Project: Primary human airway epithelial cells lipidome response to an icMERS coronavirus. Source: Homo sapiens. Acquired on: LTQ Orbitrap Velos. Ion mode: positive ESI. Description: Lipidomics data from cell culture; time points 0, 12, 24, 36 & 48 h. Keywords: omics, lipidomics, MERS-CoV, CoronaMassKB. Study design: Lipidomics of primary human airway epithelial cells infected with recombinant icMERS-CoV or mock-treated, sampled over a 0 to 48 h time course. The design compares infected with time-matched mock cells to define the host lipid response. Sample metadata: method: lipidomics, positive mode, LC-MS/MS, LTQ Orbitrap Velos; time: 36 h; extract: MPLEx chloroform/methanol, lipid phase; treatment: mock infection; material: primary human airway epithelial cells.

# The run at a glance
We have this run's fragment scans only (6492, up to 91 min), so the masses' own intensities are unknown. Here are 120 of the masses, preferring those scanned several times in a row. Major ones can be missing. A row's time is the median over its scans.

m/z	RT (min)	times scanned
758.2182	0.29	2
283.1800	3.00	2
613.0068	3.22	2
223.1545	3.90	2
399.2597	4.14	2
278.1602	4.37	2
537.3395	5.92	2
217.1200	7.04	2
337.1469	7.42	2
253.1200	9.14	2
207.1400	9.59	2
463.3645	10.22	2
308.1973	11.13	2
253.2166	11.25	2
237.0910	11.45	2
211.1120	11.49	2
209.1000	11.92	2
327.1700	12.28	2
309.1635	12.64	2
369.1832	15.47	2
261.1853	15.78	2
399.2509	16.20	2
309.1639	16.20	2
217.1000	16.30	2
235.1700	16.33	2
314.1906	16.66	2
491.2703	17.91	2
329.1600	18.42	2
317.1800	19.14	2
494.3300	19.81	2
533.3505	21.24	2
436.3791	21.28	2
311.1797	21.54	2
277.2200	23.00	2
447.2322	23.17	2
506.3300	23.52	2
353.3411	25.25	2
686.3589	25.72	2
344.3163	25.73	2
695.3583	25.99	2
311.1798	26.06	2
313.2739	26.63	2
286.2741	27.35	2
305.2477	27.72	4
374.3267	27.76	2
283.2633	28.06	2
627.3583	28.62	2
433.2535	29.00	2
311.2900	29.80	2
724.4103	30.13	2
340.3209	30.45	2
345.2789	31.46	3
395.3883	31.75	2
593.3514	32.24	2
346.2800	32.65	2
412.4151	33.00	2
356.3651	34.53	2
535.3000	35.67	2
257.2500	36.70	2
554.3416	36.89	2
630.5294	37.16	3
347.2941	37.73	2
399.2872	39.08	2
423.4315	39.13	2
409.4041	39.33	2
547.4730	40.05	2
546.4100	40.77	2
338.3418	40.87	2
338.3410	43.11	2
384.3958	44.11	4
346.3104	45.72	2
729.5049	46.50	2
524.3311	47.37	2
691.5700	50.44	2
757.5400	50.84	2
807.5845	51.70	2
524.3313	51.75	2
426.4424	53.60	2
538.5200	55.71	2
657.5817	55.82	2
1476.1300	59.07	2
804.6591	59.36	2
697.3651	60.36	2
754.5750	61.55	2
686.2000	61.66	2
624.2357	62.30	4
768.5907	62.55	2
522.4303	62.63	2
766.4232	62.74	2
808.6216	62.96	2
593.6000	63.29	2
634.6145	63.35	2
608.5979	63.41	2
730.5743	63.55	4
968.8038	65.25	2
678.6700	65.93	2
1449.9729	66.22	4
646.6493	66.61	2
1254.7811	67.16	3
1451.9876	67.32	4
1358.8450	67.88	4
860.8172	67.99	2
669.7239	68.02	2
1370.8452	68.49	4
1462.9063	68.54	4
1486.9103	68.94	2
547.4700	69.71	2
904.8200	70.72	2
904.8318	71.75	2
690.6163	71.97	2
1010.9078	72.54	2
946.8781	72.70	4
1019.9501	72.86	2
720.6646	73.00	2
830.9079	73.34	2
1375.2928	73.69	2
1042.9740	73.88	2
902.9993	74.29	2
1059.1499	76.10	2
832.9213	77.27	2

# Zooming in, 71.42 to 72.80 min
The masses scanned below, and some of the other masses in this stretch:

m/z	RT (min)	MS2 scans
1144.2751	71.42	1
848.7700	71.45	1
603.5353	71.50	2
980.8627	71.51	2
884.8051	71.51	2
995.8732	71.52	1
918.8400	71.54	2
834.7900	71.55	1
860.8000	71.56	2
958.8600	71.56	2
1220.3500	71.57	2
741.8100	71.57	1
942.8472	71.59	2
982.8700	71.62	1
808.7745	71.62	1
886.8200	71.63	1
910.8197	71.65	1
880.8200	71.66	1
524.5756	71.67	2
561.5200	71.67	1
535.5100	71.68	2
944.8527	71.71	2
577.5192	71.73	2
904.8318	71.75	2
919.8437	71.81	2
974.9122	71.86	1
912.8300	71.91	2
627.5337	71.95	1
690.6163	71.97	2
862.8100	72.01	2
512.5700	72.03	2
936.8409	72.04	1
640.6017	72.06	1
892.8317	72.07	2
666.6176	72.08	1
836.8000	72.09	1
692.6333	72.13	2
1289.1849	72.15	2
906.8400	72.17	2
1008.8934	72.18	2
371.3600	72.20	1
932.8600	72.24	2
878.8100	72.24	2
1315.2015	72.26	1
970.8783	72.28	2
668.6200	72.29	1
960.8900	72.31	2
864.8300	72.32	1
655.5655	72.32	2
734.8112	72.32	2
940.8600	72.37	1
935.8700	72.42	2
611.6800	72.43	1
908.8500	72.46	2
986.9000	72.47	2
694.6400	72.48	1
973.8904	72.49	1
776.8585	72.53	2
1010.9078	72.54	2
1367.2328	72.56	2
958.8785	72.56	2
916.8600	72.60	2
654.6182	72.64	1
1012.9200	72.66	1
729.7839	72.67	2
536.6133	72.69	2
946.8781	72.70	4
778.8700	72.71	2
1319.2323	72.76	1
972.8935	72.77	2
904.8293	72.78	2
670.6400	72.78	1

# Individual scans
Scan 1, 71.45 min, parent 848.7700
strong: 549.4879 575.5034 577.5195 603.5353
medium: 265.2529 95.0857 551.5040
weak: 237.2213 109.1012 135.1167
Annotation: Level 3: TG 50:2 | C53H98O6 | [M+NH4]+.
Peaks:
- 603.5353 C39H71O4+
- 577.5195 C37H69O4+
- 575.5034 C37H67O4+
- 551.5040 C35H67O4+
- 549.4879 C35H65O4+
- 265.2529 C18H33O+
- 237.2213 C16H29O+
- 135.1167 C10H15+
- 109.1012 C8H13+
- 95.0857 C7H11+

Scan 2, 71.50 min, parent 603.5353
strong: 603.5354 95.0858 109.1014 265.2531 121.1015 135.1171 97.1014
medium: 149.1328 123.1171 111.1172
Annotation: Composition C39H71O4+; not identified further. Estimated probability 1.00.
Peaks:
- 603.5354 precursor
- 265.2531 C18H33O+
- 149.1328 C11H17+
- 135.1171 C10H15+
- 123.1171 C9H15+
- 121.1015 C9H13+
- 111.1172 C8H15+
- 109.1014 C8H13+
- 97.1014 C7H13+
- 95.0858 C7H11+

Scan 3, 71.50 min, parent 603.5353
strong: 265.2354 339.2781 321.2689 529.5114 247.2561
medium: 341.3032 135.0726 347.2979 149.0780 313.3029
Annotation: Tentative composition C39H71O4+.

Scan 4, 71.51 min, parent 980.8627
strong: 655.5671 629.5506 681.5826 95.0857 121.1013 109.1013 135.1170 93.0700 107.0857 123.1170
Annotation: Lipid: TG 60:6 (C63H110O6, [M+NH4]+).
Peaks:
- 681.5826 C45H77O4+
- 655.5671 C43H75O4+
- 629.5506 C41H73O4+
- 135.1170 C10H15+
- 123.1170 C9H15+
- 121.1013 C9H13+
- 109.1013 C8H13+
- 107.0857 C8H11+
- 95.0857 C7H11+
- 93.0700 C7H9+

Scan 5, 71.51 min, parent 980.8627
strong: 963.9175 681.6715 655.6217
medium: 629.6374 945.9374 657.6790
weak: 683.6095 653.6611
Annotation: Tentative composition C63H114NO6+. Much of the strong signal is not assigned to this ion.

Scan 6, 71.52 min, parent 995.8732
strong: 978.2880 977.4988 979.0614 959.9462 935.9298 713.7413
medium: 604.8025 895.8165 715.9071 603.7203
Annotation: Tentative composition C63H115N2O6+. This ion alone may not settle the call.

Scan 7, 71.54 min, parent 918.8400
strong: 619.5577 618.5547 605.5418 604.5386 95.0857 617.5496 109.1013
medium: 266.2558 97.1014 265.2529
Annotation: Composition C58H110NO6+; not identified further. What was isolated is the M+2 isotope of that ion.

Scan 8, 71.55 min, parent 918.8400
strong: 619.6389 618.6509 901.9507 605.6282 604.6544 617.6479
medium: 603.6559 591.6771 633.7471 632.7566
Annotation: Tentative composition C58H110NO6+. What was isolated is the M+2 isotope of that ion.

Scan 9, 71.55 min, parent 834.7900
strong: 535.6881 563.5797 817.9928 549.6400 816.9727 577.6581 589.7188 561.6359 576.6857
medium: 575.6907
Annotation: Tentative composition C53H104NO5+.

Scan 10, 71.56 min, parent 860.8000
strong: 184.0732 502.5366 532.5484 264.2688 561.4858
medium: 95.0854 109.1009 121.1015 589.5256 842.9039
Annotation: Low-mass fragments fit 121.1015 C9H13+, 109.1009 C8H13+, 95.0854 C7H11+. Formula: undetermined. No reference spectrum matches.

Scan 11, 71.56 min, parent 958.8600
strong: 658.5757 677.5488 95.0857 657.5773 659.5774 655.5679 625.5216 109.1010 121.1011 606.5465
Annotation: Low-mass fragments fit 121.1011 C9H13+, 109.1010 C8H13+, 95.0857 C7H11+. Formula: undetermined. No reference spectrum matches.

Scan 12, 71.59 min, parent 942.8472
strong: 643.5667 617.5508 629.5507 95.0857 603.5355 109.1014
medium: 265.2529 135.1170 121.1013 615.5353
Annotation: Level 3: TG 57:4 | C60H108O6 | [M+NH4]+.
Peaks:
- 643.5667 C42H75O4+
- 629.5507 C41H73O4+
- 617.5508 C40H73O4+
- 615.5353 C40H71O4+
- 603.5355 C39H71O4+
- 265.2529 C18H33O+
- 135.1170 C10H15+
- 121.1013 C9H13+
- 109.1014 C8H13+
- 95.0857 C7H11+

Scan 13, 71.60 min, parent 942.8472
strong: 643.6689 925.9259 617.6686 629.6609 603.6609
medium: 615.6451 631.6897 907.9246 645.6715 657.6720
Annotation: Tentative composition C60H112NO6+.

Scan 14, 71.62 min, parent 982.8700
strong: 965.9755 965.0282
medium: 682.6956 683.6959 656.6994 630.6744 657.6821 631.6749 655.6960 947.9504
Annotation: Composition C63H114NO6+; not identified further. What was isolated is the M+2 isotope of that ion.

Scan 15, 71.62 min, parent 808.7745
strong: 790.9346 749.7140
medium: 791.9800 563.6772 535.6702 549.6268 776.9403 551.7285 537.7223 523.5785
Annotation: Tentative composition C51H102NO5+. This scan alone may not settle the call.

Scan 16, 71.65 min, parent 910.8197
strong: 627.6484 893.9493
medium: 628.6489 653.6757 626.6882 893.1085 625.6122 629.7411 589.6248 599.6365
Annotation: Tentative composition C59H108NO5+. This scan alone may not settle the call.

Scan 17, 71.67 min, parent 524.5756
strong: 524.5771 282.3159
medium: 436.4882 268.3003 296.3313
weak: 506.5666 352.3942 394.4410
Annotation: Likely formula C35H74NO ([M]+, ion C35H74NO+). Estimated probability 0.76. Likely class: Organonitrogen compounds.
Peaks:
- 524.5771 precursor
- 506.5666 C35H72N+ loss of H2O
- 436.4882 C30H62N+ loss of C5H12O
- 394.4410 C27H56N+ loss of C8H18O
- 352.3942 C24H50N+ loss of C11H24O
- 296.3313 C20H42N+
- 282.3159 C19H40N+
- 268.3003 C18H38N+

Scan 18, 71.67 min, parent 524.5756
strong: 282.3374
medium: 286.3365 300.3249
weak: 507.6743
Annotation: Tentative composition C35H74NO+.

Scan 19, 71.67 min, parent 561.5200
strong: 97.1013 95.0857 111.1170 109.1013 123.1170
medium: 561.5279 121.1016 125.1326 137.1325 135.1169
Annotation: Low-mass fragments fit 137.1325 C10H17+, 135.1169 C10H15+, 125.1326 C9H17+, 123.1170 C9H15+, 121.1016 C9H13+, 111.1170 C8H15+, 109.1013 C8H13+, 97.1013 C7H13+, 95.0857 C7H11+. Formula: undetermined. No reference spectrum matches.

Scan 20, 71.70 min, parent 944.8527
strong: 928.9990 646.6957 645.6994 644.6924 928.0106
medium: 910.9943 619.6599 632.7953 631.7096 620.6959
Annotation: Tentative composition C60H112NO6+. What was isolated is the M+2 isotope of that ion.

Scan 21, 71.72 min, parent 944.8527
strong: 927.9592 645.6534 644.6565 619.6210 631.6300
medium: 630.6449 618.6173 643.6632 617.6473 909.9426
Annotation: Tentative composition C60H112NO6+. What was isolated is the M+2 isotope of that ion.

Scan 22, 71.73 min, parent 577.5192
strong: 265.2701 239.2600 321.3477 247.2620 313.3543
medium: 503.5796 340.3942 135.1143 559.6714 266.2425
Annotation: Composition C37H69O4+; not identified further. This scan alone may not settle the call.

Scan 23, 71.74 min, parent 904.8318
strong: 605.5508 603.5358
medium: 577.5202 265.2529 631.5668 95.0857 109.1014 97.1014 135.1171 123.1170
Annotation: Level 3: TG 54:2 | C57H106O6 | [M+NH4]+.
Peaks:
- 631.5668 C41H75O4+
- 605.5508 C39H73O4+
- 603.5358 C39H71O4+
- 577.5202 C37H69O4+
- 265.2529 C18H33O+
- 135.1171 C10H15+
- 123.1170 C9H15+
- 109.1014 C8H13+
- 97.1014 C7H13+
- 95.0857 C7H11+

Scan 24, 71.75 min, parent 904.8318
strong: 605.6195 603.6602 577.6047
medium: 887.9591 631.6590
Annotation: Tentative composition C57H110NO6+.

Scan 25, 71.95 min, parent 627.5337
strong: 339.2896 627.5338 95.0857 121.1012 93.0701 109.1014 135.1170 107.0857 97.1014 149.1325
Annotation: Likely formula C41H72O5 ([M+H-H2O]+, ion C41H71O4+). Estimated probability 0.97.
Peaks:
- 627.5338 precursor
- 339.2896 C21H39O3+
- 149.1325 C11H17+
- 135.1170 C10H15+
- 121.1012 C9H13+
- 109.1014 C8H13+
- 107.0857 C8H11+
- 97.1014 C7H13+
- 95.0857 C7H11+
- 93.0701 C7H9+

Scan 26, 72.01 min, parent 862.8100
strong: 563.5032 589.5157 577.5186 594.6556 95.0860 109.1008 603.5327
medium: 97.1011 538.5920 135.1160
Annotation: Low-mass fragments fit 109.1008 C8H13+, 97.1011 C7H13+, 95.0860 C7H11+. Formula: undetermined. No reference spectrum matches.

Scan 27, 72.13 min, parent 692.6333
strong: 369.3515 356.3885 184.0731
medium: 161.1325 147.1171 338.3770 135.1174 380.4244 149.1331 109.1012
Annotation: Tentative composition C47H82NO2+. This scan alone may not settle the call. Estimated probability 0.82.
Peaks:
- 380.4244 C26H54N+
- 369.3515 C27H45+
- 356.3885 C23H50NO+
- 338.3770 C23H48N+
- 161.1325 C12H17+
- 149.1331 C11H17+
- 147.1171 C11H15+
- 135.1174 C10H15+
- 109.1012 C8H13+

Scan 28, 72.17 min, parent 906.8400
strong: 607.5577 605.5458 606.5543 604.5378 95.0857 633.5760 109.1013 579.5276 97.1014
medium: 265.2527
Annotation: Tentative composition C57H110NO6+. What was isolated is the M+2 isotope of that ion.

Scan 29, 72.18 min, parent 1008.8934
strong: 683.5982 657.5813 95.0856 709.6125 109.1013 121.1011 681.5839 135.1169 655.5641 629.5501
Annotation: Lipid: TG 62:6 (C65H114O6, [M+NH4]+).
Peaks:
- 709.6125 C47H81O4+
- 683.5982 C45H79O4+
- 681.5839 C45H77O4+
- 657.5813 C43H77O4+
- 655.5641 C43H75O4+
- 629.5501 C41H73O4+
- 135.1169 C10H15+
- 121.1011 C9H13+
- 109.1013 C8H13+
- 95.0856 C7H11+

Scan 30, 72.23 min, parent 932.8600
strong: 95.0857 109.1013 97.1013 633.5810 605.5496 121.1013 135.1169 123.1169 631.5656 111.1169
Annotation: [M+NH4]+ of TG 56:2, C59H110O6 (rule-based lipid annotation).
Peaks:
- 633.5810 C41H77O4+
- 631.5656 C41H75O4+
- 605.5496 C39H73O4+
- 135.1169 C10H15+
- 123.1169 C9H15+
- 121.1013 C9H13+
- 111.1169 C8H15+
- 109.1013 C8H13+
- 97.1013 C7H13+
- 95.0857 C7H11+

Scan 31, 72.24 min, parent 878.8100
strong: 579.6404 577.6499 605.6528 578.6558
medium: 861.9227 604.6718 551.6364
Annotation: Tentative composition C55H106NO6+. What was isolated is the M+2 isotope of that ion.

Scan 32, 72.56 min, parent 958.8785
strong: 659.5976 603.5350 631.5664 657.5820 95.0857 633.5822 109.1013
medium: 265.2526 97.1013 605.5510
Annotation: Lipid: TG 58:3 (C61H112O6, [M+NH4]+).
Peaks:
- 659.5976 C43H79O4+
- 657.5820 C43H77O4+
- 633.5822 C41H77O4+
- 631.5664 C41H75O4+
- 605.5510 C39H73O4+
- 603.5350 C39H71O4+
- 265.2526 C18H33O+
- 109.1013 C8H13+
- 97.1013 C7H13+
- 95.0857 C7H11+

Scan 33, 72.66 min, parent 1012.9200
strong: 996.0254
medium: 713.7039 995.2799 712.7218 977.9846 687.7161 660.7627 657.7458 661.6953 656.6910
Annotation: Tentative composition C65H120NO6+. What was isolated is the M+2 isotope of that ion.

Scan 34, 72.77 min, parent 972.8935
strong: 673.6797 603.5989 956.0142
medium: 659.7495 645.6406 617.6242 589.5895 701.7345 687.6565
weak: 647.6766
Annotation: Tentative composition C62H118NO6+.

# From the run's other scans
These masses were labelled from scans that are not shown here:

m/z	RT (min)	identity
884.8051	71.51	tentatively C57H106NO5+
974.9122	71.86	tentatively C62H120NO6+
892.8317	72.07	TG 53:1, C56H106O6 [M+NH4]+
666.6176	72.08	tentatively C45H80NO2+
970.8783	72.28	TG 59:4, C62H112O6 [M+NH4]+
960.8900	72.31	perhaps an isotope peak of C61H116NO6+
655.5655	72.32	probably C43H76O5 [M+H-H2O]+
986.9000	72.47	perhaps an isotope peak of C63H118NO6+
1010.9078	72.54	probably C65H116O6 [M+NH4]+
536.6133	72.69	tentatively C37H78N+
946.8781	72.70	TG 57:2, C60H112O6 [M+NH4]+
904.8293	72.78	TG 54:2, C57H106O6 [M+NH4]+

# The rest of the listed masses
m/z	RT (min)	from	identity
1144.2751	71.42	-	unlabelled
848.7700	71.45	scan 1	TG 50:2, C53H98O6 [M+NH4]+
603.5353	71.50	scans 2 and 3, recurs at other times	C39H71O4+ (perhaps background, or a peak's tail)
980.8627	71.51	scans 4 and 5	TG 60:6, C63H110O6 [M+NH4]+
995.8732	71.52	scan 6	tentatively C63H115N2O6+
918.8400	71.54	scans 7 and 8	perhaps an isotope peak of C58H110NO6+
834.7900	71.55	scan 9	tentatively C53H104NO5+
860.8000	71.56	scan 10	unlabelled
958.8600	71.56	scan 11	unlabelled
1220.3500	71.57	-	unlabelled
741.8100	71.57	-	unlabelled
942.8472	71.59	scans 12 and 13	TG 57:4, C60H108O6 [M+NH4]+
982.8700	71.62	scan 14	perhaps an isotope peak of C63H114NO6+
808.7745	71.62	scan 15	tentatively C51H102NO5+
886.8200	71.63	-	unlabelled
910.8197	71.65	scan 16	tentatively C59H108NO5+
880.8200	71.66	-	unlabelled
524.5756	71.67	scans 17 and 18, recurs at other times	probably C35H74NO [M]+ (perhaps background, or a peak's tail)
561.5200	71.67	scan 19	unlabelled
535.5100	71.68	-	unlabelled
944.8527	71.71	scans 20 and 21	perhaps an isotope peak of C60H112NO6+
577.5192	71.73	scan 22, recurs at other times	probably C37H69O4+ (perhaps background, or a peak's tail)
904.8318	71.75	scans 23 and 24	TG 54:2, C57H106O6 [M+NH4]+
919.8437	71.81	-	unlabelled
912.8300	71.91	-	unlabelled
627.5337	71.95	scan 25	probably C41H72O5 [M+H-H2O]+
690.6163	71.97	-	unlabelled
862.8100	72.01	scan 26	unlabelled
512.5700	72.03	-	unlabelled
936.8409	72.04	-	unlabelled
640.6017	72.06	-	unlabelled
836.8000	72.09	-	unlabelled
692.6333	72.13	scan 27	tentatively C47H82NO2+
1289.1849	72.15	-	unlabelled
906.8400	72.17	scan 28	perhaps an isotope peak of C57H110NO6+
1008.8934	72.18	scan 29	TG 62:6, C65H114O6 [M+NH4]+
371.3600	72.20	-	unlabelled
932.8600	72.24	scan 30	TG 56:2, C59H110O6 [M+NH4]+
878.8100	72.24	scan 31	perhaps an isotope peak of C55H106NO6+
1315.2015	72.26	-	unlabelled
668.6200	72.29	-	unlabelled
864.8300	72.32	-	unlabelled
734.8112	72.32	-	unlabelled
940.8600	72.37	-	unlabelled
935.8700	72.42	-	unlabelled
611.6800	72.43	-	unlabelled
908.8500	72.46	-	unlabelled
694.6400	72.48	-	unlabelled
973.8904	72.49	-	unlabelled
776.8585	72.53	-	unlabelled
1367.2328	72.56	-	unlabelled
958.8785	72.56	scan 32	TG 58:3, C61H112O6 [M+NH4]+
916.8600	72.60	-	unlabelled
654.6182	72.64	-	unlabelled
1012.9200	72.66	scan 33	perhaps an isotope peak of C65H120NO6+
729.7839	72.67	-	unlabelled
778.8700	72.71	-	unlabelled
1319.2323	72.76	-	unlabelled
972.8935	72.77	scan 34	tentatively C62H118NO6+
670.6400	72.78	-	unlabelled